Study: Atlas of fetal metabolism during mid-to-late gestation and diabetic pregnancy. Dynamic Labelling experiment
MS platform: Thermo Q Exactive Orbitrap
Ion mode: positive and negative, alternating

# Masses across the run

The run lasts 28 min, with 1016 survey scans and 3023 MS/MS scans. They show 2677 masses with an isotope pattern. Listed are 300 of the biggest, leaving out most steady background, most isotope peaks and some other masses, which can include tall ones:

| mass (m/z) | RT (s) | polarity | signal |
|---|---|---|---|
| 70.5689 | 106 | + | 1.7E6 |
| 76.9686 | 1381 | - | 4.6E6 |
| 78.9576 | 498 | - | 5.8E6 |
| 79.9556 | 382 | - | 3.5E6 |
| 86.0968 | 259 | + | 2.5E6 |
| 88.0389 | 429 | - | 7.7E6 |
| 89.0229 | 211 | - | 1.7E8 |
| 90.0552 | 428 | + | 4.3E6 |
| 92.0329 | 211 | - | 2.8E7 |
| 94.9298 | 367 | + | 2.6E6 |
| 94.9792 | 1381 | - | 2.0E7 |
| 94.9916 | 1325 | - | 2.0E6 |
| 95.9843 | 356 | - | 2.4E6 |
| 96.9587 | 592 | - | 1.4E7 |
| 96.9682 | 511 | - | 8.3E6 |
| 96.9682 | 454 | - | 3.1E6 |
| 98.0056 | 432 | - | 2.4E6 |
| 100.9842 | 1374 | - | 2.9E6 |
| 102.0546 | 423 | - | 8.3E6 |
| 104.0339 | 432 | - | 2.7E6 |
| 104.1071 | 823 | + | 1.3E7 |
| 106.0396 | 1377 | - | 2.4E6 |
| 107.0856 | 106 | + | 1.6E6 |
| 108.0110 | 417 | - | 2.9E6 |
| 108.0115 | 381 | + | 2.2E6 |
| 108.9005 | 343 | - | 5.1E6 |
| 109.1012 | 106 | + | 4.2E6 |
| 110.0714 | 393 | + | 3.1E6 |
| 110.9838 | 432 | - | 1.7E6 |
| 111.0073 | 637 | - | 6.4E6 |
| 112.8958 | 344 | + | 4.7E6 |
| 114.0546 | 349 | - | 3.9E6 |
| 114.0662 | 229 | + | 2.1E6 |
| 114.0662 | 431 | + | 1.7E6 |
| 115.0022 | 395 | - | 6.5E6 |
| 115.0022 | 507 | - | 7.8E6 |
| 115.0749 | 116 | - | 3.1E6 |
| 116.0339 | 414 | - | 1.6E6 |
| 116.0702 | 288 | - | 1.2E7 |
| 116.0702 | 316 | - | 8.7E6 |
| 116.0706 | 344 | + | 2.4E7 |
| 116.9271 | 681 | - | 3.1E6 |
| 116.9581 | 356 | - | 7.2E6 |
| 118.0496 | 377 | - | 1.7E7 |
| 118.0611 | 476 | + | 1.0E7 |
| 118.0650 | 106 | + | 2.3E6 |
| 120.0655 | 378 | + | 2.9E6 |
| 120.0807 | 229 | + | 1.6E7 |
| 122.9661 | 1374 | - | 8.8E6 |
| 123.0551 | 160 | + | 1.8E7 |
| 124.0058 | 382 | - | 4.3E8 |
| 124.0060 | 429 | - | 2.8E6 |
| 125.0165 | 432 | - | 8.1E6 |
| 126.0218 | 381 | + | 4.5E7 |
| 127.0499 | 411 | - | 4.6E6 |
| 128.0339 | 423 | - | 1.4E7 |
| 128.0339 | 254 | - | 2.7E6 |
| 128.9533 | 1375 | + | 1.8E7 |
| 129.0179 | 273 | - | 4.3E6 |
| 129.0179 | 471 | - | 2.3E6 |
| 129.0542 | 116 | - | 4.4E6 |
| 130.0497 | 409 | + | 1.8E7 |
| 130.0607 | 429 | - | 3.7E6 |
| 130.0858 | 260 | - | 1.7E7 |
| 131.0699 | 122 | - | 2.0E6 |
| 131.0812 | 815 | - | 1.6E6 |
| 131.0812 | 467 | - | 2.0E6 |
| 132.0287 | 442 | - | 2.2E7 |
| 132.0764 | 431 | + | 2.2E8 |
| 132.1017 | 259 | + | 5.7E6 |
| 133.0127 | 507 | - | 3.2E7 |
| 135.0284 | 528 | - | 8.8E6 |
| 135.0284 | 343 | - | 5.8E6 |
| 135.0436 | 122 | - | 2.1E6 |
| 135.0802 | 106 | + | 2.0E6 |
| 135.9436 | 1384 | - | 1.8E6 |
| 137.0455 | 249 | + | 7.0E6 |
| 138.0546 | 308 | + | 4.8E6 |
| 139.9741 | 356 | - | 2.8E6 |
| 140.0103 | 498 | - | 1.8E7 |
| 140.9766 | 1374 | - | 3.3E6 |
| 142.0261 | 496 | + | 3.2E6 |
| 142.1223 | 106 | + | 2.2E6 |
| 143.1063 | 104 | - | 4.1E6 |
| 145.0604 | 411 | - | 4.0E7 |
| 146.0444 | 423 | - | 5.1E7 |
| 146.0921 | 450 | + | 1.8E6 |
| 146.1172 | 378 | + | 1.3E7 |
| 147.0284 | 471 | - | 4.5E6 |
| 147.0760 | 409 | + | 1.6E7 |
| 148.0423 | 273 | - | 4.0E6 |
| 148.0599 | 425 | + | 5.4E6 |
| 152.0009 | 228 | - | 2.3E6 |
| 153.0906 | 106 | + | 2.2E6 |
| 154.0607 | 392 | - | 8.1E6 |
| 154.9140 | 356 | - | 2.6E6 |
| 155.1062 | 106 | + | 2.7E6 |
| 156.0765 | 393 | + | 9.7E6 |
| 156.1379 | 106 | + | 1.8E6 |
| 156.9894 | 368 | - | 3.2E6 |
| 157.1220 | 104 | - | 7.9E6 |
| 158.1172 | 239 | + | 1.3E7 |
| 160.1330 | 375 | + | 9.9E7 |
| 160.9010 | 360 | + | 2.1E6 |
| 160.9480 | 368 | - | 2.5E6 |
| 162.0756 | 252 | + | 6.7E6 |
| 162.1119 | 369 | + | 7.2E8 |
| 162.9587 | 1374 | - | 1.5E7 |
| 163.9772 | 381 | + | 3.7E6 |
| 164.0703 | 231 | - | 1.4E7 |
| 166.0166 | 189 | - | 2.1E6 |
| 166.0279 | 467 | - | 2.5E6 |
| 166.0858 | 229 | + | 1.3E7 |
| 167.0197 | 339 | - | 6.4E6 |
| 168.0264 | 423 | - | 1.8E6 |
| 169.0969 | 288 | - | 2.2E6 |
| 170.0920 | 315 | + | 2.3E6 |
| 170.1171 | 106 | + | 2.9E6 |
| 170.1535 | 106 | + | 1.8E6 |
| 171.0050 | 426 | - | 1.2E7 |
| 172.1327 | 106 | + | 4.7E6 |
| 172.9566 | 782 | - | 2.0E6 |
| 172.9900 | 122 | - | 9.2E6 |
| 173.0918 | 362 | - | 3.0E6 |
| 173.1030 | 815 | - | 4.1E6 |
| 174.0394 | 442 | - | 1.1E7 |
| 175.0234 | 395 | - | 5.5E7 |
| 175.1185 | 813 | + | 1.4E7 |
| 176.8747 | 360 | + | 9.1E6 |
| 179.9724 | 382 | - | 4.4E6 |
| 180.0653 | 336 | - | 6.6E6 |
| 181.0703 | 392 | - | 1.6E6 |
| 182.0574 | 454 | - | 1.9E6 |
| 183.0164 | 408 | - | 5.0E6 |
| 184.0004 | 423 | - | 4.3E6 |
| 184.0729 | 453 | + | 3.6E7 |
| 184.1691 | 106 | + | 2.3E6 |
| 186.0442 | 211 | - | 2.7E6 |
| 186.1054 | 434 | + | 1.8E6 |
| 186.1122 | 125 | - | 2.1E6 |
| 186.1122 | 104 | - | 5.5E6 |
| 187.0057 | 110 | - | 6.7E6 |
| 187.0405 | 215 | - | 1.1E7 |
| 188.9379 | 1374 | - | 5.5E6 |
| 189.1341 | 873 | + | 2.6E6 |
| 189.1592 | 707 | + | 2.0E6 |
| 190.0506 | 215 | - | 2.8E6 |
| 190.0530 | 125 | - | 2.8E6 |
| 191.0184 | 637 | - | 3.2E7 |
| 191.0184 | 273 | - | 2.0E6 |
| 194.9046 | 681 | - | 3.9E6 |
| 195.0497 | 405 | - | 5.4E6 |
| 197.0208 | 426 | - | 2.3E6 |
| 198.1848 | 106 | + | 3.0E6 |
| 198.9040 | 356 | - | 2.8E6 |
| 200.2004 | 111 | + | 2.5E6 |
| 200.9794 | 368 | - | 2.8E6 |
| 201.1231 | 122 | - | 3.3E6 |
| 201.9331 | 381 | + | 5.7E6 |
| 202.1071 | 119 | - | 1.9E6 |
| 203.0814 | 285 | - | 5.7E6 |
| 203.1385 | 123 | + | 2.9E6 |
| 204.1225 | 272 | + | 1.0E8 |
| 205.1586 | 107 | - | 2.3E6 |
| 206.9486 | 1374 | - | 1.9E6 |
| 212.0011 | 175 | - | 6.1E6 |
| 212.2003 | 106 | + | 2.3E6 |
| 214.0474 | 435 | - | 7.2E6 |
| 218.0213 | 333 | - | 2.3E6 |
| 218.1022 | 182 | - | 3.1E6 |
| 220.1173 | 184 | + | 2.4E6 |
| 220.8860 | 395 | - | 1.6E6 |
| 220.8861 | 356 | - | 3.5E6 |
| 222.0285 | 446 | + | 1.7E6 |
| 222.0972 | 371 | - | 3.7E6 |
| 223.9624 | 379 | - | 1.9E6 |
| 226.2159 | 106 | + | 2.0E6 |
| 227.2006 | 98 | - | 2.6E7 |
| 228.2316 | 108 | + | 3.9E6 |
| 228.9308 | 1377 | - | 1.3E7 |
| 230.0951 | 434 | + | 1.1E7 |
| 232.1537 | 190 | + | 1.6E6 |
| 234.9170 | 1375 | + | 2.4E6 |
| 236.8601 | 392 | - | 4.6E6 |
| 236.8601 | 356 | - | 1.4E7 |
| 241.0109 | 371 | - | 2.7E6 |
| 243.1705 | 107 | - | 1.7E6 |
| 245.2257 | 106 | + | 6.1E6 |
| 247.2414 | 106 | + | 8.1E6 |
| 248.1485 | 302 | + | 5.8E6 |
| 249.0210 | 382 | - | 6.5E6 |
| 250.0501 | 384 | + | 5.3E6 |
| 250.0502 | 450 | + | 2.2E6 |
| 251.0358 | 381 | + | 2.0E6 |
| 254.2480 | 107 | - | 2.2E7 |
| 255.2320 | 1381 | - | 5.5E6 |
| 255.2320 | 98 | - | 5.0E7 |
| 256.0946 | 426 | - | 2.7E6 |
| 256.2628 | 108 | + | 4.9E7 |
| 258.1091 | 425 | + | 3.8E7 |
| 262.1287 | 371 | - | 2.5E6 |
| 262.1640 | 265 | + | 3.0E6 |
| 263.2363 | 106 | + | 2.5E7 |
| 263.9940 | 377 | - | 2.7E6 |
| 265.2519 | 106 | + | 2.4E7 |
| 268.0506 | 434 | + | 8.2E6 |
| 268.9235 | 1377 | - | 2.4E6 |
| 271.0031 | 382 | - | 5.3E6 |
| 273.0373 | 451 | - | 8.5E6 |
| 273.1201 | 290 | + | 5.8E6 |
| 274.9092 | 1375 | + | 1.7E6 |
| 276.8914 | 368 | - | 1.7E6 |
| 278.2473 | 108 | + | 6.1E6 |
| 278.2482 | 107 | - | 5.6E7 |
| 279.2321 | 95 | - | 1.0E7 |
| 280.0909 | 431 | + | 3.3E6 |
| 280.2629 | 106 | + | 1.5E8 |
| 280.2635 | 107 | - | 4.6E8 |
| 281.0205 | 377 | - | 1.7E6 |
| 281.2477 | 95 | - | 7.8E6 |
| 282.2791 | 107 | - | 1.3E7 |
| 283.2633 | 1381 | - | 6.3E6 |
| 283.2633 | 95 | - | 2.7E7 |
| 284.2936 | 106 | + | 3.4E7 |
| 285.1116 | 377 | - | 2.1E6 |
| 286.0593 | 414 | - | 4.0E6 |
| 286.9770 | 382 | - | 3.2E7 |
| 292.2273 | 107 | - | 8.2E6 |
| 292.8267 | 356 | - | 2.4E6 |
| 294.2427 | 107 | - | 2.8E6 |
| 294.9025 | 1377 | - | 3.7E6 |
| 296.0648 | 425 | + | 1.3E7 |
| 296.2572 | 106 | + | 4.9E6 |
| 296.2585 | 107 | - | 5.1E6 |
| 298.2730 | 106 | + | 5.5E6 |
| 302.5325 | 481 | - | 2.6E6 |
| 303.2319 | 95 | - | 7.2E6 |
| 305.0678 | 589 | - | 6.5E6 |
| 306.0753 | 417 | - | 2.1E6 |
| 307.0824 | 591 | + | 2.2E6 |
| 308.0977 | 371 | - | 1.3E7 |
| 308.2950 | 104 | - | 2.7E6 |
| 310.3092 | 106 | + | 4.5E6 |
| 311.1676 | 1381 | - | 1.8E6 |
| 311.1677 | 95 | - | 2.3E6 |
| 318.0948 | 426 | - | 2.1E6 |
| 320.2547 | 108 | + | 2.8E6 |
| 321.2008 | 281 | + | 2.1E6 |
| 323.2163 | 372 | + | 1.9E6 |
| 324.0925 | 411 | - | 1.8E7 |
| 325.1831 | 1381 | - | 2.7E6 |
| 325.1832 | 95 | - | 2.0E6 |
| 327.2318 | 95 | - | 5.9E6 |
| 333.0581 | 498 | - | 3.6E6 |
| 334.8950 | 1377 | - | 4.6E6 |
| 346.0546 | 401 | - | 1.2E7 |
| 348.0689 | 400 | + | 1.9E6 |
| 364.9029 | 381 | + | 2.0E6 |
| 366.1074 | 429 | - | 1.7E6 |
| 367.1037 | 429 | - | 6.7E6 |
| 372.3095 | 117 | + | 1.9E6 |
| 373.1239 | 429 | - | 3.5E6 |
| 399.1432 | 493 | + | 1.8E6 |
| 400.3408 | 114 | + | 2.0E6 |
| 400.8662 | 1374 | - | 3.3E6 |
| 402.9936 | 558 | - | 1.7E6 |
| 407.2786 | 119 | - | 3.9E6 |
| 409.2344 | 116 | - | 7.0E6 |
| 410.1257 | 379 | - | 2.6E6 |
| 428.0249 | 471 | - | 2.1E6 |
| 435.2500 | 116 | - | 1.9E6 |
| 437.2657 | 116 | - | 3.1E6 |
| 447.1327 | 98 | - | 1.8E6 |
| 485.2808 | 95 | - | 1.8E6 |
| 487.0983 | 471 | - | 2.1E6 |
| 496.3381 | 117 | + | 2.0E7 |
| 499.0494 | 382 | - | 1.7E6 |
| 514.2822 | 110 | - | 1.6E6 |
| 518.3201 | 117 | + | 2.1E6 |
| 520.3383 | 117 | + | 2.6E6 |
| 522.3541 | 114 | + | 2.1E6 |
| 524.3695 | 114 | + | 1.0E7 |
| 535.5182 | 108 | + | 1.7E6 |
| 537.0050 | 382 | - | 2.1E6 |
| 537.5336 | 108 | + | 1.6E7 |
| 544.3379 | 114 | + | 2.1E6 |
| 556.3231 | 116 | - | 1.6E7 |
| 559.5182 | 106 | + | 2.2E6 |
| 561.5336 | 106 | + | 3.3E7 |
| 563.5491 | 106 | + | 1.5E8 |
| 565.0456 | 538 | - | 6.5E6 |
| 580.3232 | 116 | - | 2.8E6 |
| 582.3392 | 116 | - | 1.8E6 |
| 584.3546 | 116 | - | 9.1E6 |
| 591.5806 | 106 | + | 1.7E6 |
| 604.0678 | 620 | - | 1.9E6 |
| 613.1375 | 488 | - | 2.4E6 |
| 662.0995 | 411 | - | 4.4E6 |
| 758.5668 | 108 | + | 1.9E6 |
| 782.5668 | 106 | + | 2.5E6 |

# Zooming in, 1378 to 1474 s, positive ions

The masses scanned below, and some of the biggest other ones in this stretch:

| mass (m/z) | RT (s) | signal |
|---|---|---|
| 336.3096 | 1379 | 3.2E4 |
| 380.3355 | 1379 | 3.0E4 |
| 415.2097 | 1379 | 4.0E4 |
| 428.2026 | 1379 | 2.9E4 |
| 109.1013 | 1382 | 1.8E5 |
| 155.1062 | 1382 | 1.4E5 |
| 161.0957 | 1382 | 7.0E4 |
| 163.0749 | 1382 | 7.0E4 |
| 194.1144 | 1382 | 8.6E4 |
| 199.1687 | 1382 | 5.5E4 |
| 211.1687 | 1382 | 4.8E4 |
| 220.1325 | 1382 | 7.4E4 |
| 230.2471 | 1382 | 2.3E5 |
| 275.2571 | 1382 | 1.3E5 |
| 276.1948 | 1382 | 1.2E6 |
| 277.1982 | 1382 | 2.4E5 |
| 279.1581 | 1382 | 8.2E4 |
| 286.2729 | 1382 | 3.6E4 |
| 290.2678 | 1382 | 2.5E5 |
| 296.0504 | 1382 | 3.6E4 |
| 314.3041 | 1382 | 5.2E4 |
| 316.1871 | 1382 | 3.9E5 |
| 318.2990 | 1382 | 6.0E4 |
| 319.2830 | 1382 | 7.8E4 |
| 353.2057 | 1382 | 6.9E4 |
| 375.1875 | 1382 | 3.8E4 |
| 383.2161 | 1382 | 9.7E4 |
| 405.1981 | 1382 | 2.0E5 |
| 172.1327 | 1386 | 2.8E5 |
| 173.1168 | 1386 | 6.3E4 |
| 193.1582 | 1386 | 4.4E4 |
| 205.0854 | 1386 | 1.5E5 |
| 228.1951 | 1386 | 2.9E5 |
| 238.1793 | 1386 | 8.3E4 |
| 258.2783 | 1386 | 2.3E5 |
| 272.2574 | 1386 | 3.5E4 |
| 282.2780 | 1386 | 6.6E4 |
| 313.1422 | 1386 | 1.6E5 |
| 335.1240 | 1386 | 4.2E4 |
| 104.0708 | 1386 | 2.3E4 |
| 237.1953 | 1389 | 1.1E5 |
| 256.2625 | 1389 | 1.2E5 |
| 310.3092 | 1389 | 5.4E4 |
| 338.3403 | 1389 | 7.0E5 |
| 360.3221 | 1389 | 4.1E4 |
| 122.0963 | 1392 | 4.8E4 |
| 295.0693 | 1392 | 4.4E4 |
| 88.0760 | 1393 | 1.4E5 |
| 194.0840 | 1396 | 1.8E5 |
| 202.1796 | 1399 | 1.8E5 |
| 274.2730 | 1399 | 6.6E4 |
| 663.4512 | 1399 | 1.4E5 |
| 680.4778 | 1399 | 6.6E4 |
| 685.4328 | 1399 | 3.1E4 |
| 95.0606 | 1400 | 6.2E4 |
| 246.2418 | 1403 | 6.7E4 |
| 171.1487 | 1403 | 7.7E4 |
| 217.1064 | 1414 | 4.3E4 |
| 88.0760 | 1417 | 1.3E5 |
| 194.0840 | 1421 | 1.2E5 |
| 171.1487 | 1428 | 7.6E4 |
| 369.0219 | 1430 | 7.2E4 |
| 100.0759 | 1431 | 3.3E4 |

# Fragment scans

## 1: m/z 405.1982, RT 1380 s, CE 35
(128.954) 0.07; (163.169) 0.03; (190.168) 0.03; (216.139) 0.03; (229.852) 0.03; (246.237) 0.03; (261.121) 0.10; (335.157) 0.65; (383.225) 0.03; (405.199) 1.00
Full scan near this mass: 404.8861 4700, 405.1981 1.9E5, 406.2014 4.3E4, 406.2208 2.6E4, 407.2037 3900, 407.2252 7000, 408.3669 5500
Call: Tentative formulas, best first: C19H30N2NaO6+ 0.10. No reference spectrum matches.

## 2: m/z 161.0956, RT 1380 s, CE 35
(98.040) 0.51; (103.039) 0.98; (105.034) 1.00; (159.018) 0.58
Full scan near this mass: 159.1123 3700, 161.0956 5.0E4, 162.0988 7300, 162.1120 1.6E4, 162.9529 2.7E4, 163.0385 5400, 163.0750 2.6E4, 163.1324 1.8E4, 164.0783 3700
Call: Ion formula probably C11H13O+. Much of the strong signal is not assigned to this ion.

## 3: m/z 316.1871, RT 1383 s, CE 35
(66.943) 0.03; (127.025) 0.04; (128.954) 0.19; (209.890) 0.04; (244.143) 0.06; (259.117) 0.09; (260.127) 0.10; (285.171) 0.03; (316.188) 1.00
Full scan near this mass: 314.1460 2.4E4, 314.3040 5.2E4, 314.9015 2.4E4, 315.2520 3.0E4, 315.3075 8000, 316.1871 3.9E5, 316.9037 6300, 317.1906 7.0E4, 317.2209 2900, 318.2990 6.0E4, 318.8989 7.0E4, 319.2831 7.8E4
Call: Ion formula probably C17H27NNaO3+. A better scan would help confirm this.
Possible structures for C17H27NO3 [M+Na]+ (probability): Dihydrobunolol, CC(C)(C)NCC(O)COc1cccc2c1CCCC2O (0.27); CC(C)(C)OC(=O)C(N)Cc1ccc(OC(C)(C)C)cc1 (0.03); something else (0.70)
Assigned peaks: 244.143: C14H21NaO2+•; 259.117: C13H18NNaO3+•; 260.127: C13H19NNaO3+ loss of C4H8; 285.171: C16H24NNaO2+•; 316.188: C17H27NNaO3+ (precursor)

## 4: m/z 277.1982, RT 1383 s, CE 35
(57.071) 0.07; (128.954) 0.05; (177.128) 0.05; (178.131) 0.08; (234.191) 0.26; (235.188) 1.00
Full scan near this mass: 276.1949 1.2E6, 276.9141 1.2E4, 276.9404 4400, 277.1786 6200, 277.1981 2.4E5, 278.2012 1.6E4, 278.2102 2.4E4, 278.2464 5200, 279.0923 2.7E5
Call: Ion formula probably C17H26NO2+. The selected precursor is its M+1 isotope peak.

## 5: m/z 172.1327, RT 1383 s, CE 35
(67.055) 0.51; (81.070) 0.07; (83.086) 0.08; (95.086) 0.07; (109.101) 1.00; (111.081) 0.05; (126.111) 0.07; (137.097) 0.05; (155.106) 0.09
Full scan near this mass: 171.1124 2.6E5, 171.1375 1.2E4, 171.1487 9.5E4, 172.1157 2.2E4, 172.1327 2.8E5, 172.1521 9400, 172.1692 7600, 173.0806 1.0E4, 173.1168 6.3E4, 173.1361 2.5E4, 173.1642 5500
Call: Ion formula C9H18NO2+; adduct and structure open.
Assigned peaks: 67.055: C5H7+ loss of C4H11NO2; 81.070: C6H9+ loss of C3H9NO2; 83.086: C6H11+ loss of C3H7NO2; 95.086: C7H11+ loss of C2H7NO2; 109.101: C8H13+ loss of CH5NO2; 111.081: C7H11O+ loss of C2H7NO; 137.097: C9H13O+ loss of H2O + NH3; 155.106: C9H15O2+ loss of NH3

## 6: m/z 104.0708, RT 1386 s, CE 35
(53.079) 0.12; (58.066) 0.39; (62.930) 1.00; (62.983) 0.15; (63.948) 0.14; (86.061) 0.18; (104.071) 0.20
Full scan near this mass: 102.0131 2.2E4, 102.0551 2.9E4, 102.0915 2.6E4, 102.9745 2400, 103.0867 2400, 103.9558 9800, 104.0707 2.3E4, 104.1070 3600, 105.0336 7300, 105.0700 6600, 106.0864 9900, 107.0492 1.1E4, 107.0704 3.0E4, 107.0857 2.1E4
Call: Ion formula C4H10NO2+; adduct and structure open. A better scan would help confirm this. Much of the strong signal is not assigned to this ion.

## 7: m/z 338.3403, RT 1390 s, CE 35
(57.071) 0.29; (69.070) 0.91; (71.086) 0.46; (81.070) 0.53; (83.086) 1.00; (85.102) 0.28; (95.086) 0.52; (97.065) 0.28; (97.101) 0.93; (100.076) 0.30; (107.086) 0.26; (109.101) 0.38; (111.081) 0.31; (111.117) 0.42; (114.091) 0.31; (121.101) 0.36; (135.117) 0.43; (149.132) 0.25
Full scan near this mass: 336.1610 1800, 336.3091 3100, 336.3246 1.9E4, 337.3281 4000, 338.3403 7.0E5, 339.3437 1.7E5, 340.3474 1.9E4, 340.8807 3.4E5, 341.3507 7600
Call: [M+H]+ of FA 22:1 amide, C22H43NO; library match, given at the level the spectrum supports.
Assigned peaks: 57.071: C4H9+; 69.070: C5H9+; 71.086: C5H11+; 81.070: C6H9+; 83.086: C6H11+; 85.102: C6H13+; 95.086: C7H11+; 97.065: C6H9O+; 97.101: C7H13+; 100.076: C5H10NO+; 107.086: C8H11+; 109.101: C8H13+; 111.081: C7H11O+; 111.117: C8H15+; 114.091: C6H12NO+; 121.101: C9H13+; 135.117: C10H15+; 149.132: C11H17+

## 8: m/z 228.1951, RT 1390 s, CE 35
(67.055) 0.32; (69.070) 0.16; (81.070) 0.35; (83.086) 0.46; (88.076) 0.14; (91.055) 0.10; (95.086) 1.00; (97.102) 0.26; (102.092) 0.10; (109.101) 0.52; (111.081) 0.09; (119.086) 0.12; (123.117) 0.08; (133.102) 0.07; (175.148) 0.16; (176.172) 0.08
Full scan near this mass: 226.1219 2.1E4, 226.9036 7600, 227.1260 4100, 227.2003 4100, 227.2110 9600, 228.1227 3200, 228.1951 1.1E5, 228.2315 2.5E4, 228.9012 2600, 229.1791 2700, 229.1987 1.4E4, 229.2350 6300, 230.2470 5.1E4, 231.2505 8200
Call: Ion formula C13H26NO2+; adduct and structure open.
Assigned peaks: 67.055: C5H7+ loss of C8H19NO2; 69.070: C5H9+ loss of C8H17NO2; 81.070: C6H9+ loss of C7H17NO2; 83.086: C6H11+ loss of C7H15NO2; 88.076: C4H10NO+ loss of C9H16O; 91.055: C7H7+; 95.086: C7H11+ loss of C6H15NO2; 97.102: C7H13+ loss of C6H13NO2; 102.092: C5H12NO+ loss of C8H14O; 109.101: C8H13+ loss of C5H13NO2; 111.081: C7H11O+ loss of C6H15NO; 119.086: C9H11+; 123.117: C9H15+ loss of C4H11NO2; 133.102: C10H13+; 175.148: C13H19+ loss of 2 H2O + NH3

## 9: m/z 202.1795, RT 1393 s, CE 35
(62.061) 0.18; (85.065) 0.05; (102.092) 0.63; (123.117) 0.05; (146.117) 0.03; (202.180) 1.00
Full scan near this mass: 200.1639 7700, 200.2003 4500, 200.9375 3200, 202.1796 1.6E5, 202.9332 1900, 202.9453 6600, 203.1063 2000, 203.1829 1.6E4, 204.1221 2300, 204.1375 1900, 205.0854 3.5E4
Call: Tentatively 4-Hydroxy-1-(2-hydroxyethyl)-2,2,6,6-tetramethylpiperidine, CC1(C)CC(O)CC(C)(C)N1CCO (C11H23NO2, [M+H]+).
Possible structures for C11H23NO2 [M+H]+ (probability): 4-Hydroxy-1-(2-hydroxyethyl)-2,2,6,6-tetramethylpiperidine, CC1(C)CC(O)CC(C)(C)N1CCO (0.52); 1-(2-hydroxyethyl)-2,2,5,6-tetramethylpiperidin-4-ol, CC1C(O)CC(C)(C)N(CCO)C1C (0.04); 1-(2-hydroxyethyl)-2,2,5,5-tetramethylpiperidin-4-ol, CC1(C)CN(CCO)C(C)(C)CC1O (0.04); something else (0.40)
Assigned peaks: 62.061: C2H8NO+ loss of C9H16O; 85.065: C5H9O+ loss of C6H15NO; 102.092: C5H12NO+ loss of C6H12O; 123.117: C9H15+; 146.117: C7H16NO2+ loss of C4H8; 202.180: C11H24NO2+ (precursor)

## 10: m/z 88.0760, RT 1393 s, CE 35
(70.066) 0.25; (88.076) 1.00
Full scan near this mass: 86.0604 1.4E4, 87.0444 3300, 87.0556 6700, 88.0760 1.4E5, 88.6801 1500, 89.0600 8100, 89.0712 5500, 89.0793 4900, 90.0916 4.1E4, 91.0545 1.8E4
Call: C4H10NO+; most likely C4H9NO as [M+H]+. No structure assigned. A better scan would help confirm this.
Possible structures (probability): 2-(1-Aziridinyl)ethanol, OCCN1CC1 as [M+H]+ (0.16); Morpholine, C1COCCN1 as [M+H]+ (0.06); Diethanolamine, OCCNCCO as [M+H-H2O]+ (0.05); pyrrolidin-3-ol, OC1CCNC1 as [M+H]+ (0.03); something else (0.70)
Assigned peaks: 70.066: C4H8N+ loss of H2O; 88.076: C4H10NO+ (precursor)

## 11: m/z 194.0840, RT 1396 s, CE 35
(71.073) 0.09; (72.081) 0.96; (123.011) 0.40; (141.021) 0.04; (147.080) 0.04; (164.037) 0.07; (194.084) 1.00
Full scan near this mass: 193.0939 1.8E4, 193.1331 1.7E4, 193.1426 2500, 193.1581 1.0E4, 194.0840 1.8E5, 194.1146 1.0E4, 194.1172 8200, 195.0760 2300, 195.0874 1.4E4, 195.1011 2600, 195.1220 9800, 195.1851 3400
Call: Ion formula probably C7H16NO3S+.
Assigned peaks: 72.081: C4H10N+ loss of C3H6O3S; 123.011: C3H7O3S+ loss of C4H9N; 164.037: C5H10NO3S+ loss of C2H6; 194.084: C7H16NO3S+ (precursor)

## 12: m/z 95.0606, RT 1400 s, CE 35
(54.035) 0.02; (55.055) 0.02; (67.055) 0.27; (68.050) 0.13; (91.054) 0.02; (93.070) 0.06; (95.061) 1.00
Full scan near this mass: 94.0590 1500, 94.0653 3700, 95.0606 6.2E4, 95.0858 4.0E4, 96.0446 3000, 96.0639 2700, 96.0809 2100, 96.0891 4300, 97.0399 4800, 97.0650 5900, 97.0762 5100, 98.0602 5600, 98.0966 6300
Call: C5H7N2+; most likely C5H6N2 as [M+H]+. No structure assigned.

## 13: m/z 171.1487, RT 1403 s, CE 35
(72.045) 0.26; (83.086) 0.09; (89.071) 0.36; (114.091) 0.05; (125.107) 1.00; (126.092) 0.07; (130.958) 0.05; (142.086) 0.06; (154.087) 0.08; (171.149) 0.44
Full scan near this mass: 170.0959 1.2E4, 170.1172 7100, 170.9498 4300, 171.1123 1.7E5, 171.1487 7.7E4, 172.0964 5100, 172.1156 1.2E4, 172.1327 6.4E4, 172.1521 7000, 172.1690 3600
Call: C9H19N2O+; most likely C9H18N2O as [M+H]+. No structure assigned. The spectrum may be mixed.
Assigned peaks: 72.045: C3H6NO+ loss of C6H13N; 83.086: C6H11+ loss of C3H8N2O; 89.071: C3H9N2O+ loss of C6H10; 114.091: C6H12NO+ loss of C3H7N; 125.107: C7H13N2+ loss of C2H6O; 126.092: C7H12NO+ loss of C2H7N; 171.149: C9H19N2O+ (precursor)

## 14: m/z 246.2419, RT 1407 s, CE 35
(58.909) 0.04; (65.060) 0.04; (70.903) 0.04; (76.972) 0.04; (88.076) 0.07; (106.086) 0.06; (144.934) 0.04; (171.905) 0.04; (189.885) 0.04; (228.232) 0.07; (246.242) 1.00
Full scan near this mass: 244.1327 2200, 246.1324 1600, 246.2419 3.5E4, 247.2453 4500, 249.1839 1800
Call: Ion formula C14H32NO2+; adduct and structure open.

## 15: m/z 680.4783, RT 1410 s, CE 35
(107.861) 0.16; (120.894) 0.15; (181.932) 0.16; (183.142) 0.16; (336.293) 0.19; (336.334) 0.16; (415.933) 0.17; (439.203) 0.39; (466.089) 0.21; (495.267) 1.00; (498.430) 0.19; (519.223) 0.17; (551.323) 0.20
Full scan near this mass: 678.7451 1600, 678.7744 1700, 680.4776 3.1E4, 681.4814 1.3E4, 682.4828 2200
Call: Ion formula C42H67NO4P+; adduct and structure open. Another ion of the same compound would help confirm this.

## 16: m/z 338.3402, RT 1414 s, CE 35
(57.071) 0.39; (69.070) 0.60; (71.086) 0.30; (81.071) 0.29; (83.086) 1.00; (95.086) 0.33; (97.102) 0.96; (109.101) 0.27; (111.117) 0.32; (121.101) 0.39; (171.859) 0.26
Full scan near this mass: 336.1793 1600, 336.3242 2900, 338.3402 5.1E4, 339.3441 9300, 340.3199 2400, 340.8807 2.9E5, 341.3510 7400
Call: Level 3: C22H43NO | [M+H]+ | FA 22:1 amide or isomer.
Assigned peaks: 57.071: C4H9+; 69.070: C5H9+; 71.086: C5H11+; 81.071: C6H9+; 83.086: C6H11+; 95.086: C7H11+; 97.102: C7H13+; 109.101: C8H13+; 111.117: C8H15+; 121.101: C9H13+

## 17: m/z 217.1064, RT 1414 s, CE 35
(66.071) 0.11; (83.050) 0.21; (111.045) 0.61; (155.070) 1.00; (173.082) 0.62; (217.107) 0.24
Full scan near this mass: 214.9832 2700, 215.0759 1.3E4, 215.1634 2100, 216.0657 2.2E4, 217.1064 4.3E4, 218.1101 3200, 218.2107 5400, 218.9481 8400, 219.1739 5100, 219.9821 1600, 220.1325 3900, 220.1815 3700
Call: C10H17O5+; most likely C10H16O5 as [M+H]+. No structure assigned.
Assigned peaks: 83.050: C5H7O+ loss of C5H10O4; 111.045: C6H7O2+ loss of C4H10O3; 155.070: C8H11O3+ loss of C2H6O2; 217.107: C10H17O5+ (precursor)

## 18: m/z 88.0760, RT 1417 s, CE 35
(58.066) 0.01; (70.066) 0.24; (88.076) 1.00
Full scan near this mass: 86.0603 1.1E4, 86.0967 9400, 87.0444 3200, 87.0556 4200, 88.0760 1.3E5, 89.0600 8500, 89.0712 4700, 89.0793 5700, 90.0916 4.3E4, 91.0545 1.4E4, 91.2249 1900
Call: C4H10NO+; most likely C4H9NO as [M+H]+. No structure assigned. A better scan would help confirm this.
Possible structures (probability): 2-(1-Aziridinyl)ethanol, OCCN1CC1 as [M+H]+ (0.16); Morpholine, C1COCCN1 as [M+H]+ (0.06); Diethanolamine, OCCNCCO as [M+H-H2O]+ (0.05); pyrrolidin-3-ol, OC1CCNC1 as [M+H]+ (0.03); something else (0.70)
Assigned peaks: 58.066: C3H8N+ loss of CH2O; 70.066: C4H8N+ loss of H2O; 88.076: C4H10NO+ (precursor)

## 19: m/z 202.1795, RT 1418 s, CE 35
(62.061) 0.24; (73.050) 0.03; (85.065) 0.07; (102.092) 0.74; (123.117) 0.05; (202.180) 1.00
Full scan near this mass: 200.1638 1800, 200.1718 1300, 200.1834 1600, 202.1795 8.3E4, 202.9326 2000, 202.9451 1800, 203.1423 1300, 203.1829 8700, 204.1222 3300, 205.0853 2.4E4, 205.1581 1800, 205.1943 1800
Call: Tentatively 4-Hydroxy-1-(2-hydroxyethyl)-2,2,6,6-tetramethylpiperidine, CC1(C)CC(O)CC(C)(C)N1CCO (C11H23NO2, [M+H]+). Likely class: Piperidines.
Possible structures for C11H23NO2 [M+H]+ (probability): 4-Hydroxy-1-(2-hydroxyethyl)-2,2,6,6-tetramethylpiperidine, CC1(C)CC(O)CC(C)(C)N1CCO (0.52); 1-(2-hydroxyethyl)-2,2,5,6-tetramethylpiperidin-4-ol, CC1C(O)CC(C)(C)N(CCO)C1C (0.04); 1-(2-hydroxyethyl)-2,2,5,5-tetramethylpiperidin-4-ol, CC1(C)CN(CCO)C(C)(C)CC1O (0.04); something else (0.40)
Assigned peaks: 62.061: C2H8NO+ loss of C9H16O; 85.065: C5H9O+ loss of C6H15NO; 102.092: C5H12NO+ loss of C6H12O; 123.117: C9H15+; 202.180: C11H24NO2+ (precursor)

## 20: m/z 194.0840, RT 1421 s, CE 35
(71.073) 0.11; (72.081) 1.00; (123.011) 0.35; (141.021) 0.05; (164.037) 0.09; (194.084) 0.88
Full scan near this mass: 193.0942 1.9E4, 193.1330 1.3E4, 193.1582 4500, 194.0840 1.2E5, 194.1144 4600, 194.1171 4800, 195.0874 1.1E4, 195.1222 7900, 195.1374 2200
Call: Ion formula probably C7H16NO3S+.
Assigned peaks: 72.081: C4H10N+ loss of C3H6O3S; 123.011: C3H7O3S+ loss of C4H9N; 164.037: C5H10NO3S+ loss of C2H6; 194.084: C7H16NO3S+ (precursor)

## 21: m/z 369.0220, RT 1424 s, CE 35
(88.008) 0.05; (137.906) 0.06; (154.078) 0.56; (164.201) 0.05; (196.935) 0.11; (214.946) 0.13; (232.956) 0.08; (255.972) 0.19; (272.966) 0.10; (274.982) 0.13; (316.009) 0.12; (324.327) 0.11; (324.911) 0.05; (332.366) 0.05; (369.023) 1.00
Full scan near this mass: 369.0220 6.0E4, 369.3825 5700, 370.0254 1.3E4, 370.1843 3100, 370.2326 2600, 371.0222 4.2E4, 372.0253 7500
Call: Tentative formulas, best first: C16H15Cl2N2O2S+ 0.35. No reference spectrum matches.

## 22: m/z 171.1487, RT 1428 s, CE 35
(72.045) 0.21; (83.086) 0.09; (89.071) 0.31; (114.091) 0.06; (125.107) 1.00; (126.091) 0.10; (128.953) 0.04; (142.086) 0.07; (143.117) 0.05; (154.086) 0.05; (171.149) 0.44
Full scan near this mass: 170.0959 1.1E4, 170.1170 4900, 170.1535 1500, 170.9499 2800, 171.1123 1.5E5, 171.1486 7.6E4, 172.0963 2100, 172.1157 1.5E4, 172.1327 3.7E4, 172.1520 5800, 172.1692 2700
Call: C9H19N2O+; most likely C9H18N2O as [M+H]+. No structure assigned. The spectrum may be mixed.
Assigned peaks: 72.045: C3H6NO+ loss of C6H13N; 83.086: C6H11+ loss of C3H8N2O; 89.071: C3H9N2O+ loss of C6H10; 114.091: C6H12NO+ loss of C3H7N; 125.107: C7H13N2+ loss of C2H6O; 126.091: C7H12NO+ loss of C2H7N; 171.149: C9H19N2O+ (precursor)

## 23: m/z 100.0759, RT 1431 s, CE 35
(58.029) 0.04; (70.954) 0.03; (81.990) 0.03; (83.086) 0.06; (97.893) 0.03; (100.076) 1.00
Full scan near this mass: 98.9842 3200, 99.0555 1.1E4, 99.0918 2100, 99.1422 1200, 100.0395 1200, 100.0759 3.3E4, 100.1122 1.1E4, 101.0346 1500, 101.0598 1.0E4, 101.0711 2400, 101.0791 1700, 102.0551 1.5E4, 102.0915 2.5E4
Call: Ion formula probably C5H10NO+. Possibly formed in the source.

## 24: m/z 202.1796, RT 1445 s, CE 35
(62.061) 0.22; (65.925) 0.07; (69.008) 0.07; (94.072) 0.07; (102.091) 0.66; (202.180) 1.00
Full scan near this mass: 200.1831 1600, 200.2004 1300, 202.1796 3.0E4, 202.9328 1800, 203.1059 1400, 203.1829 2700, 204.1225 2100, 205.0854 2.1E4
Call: Likely 4-Hydroxy-1-(2-hydroxyethyl)-2,2,6,6-tetramethylpiperidine, CC1(C)CC(O)CC(C)(C)N1CCO (C11H23NO2, [M+H]+).
Possible structures for C11H23NO2 [M+H]+ (probability): 4-Hydroxy-1-(2-hydroxyethyl)-2,2,6,6-tetramethylpiperidine, CC1(C)CC(O)CC(C)(C)N1CCO (0.77); 1-(methoxymethyl)-2,2,6,6-tetramethylpiperidin-4-ol, COCN1C(C)(C)CC(O)CC1(C)C (0.03); something else (0.20)
Assigned peaks: 62.061: C2H8NO+ loss of C9H16O; 102.091: C5H12NO+ loss of C6H12O; 202.180: C11H24NO2+ (precursor)

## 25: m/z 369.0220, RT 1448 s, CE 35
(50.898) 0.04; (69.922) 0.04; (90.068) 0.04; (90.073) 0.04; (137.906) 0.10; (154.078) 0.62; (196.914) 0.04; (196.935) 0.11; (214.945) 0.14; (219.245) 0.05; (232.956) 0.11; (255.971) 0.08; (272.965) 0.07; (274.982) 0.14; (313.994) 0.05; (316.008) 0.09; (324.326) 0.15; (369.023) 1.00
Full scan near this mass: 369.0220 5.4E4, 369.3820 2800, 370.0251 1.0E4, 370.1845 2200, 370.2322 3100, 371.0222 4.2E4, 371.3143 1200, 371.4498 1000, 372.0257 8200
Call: Tentative formulas, best first: C16H15Cl2N2O2S+ 0.35. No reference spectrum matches.

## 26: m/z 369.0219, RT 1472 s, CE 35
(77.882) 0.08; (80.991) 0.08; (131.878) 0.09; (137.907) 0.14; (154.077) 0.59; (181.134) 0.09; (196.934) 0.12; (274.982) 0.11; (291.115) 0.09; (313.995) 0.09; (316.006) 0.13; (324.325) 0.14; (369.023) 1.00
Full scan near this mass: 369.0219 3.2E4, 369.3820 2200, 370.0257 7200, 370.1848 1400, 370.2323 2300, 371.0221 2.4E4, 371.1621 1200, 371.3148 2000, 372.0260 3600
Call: Tentative formulas, best first: C18H14BrN2O2+ 0.08. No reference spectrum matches.

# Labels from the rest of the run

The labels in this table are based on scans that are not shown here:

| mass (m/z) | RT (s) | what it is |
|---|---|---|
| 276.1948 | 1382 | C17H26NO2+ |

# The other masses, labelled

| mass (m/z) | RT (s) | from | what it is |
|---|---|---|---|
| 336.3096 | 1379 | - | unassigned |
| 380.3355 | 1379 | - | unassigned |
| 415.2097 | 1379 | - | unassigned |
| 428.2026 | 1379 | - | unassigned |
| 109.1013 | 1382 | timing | probably an in-source fragment of the molecule that gives 228.1951 (C13H26NO2+) |
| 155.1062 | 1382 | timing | probably [M+H-NH3]+ of the molecule that gives 172.1327 (C9H17NO2) |
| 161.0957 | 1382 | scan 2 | tentatively C11H13O+ (the spectrum may be mixed) |
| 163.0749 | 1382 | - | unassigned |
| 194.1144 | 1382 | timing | probably [M+Na]+ of the molecule that gives 172.1327 (C9H17NO2) |
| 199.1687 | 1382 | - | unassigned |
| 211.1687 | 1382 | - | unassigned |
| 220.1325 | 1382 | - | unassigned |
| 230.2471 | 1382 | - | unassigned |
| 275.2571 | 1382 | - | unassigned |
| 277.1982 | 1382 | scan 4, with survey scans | probably an isotope peak of 276.1948 |
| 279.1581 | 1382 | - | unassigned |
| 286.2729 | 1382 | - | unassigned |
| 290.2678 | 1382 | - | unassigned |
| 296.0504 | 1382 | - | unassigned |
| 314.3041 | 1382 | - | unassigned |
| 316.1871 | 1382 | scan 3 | tentatively C17H27NNaO3+ |
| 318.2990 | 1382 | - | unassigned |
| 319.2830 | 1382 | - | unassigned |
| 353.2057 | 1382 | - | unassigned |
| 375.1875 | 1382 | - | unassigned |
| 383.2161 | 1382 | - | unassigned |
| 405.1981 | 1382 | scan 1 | unassigned |
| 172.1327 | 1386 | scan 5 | C9H18NO2+, which with 194.1144 and 155.1062 fits [M+H]+ of C9H17NO2 |
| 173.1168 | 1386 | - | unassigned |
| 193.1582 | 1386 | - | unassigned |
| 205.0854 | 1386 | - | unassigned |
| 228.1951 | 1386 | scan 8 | C13H26NO2+ |
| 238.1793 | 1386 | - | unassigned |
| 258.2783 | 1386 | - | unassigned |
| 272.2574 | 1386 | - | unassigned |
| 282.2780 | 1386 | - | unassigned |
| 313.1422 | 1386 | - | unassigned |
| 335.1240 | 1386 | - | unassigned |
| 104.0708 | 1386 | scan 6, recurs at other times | probably C4H10NO2+ (the spectrum may be mixed) (perhaps background, or a peak's tail) |
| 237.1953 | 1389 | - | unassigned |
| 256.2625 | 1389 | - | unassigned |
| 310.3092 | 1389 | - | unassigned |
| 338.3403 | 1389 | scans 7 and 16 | putatively FA 22:1 amide, C22H43NO [M+H]+, usually a lab contaminant |
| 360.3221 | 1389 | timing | probably [M+Na]+ of the molecule that gives 338.3403 (putatively FA 22:1 amide), usually a lab contaminant |
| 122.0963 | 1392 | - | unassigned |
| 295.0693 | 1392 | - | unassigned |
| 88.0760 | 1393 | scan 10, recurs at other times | probably C4H9NO [M+H]+ (perhaps background, or a peak's tail) |
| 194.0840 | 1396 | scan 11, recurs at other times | tentatively C7H16NO3S+ (perhaps background, or a peak's tail) |
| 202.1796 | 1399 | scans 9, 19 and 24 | likely 4-Hydroxy-1-(2-hydroxyethyl)-2,2,6,6-tetramethylpiperidine, C11H23NO2 [M+H]+, usually a lab contaminant |
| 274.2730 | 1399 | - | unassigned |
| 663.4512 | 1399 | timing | probably [M+H]+ of the molecule that gives 680.4778 (C42H63O4P) |
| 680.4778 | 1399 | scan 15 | probably C42H67NO4P+, which with 663.4512 and 685.4328 fits [M+NH4]+ of C42H63O4P |
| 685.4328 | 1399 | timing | probably [M+Na]+ of the molecule that gives 680.4778 (C42H63O4P) |
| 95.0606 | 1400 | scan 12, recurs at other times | probably C5H6N2 [M+H]+ (perhaps background, or a peak's tail) |
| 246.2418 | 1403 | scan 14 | probably C14H32NO2+ |
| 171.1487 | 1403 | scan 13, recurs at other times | probably C9H18N2O [M+H]+ (the spectrum may be mixed) (perhaps background, or a peak's tail) |
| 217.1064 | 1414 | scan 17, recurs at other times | probably C10H16O5 [M+H]+ (perhaps background, or a peak's tail) |
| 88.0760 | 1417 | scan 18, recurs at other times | probably C4H9NO [M+H]+ (perhaps background, or a peak's tail) |
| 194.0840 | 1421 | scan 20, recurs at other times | tentatively C7H16NO3S+ (perhaps background, or a peak's tail) |
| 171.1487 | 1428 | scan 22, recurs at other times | probably C9H18N2O [M+H]+ (the spectrum may be mixed) (perhaps background, or a peak's tail) |
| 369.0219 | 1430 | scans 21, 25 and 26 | unassigned |
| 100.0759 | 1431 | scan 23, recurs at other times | tentatively C5H10NO+ (perhaps background, or a peak's tail) |

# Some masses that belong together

- At 1386 s, 3 masses probably come from one molecule, C9H17NO2: 172.1327 [M+H]+, 194.1144 [M+Na]+ and 155.1062 [M+H-NH3]+.
- At 1389 s, 2 masses probably come from one molecule, putatively FA 22:1 amide (C22H43NO), usually a lab contaminant: 338.3403 [M+H]+ and 360.3221 [M+Na]+.
- At 1399 s, 3 masses probably come from one molecule, C42H63O4P: 680.4778 [M+NH4]+, 663.4512 [M+H]+ and 685.4328 [M+Na]+.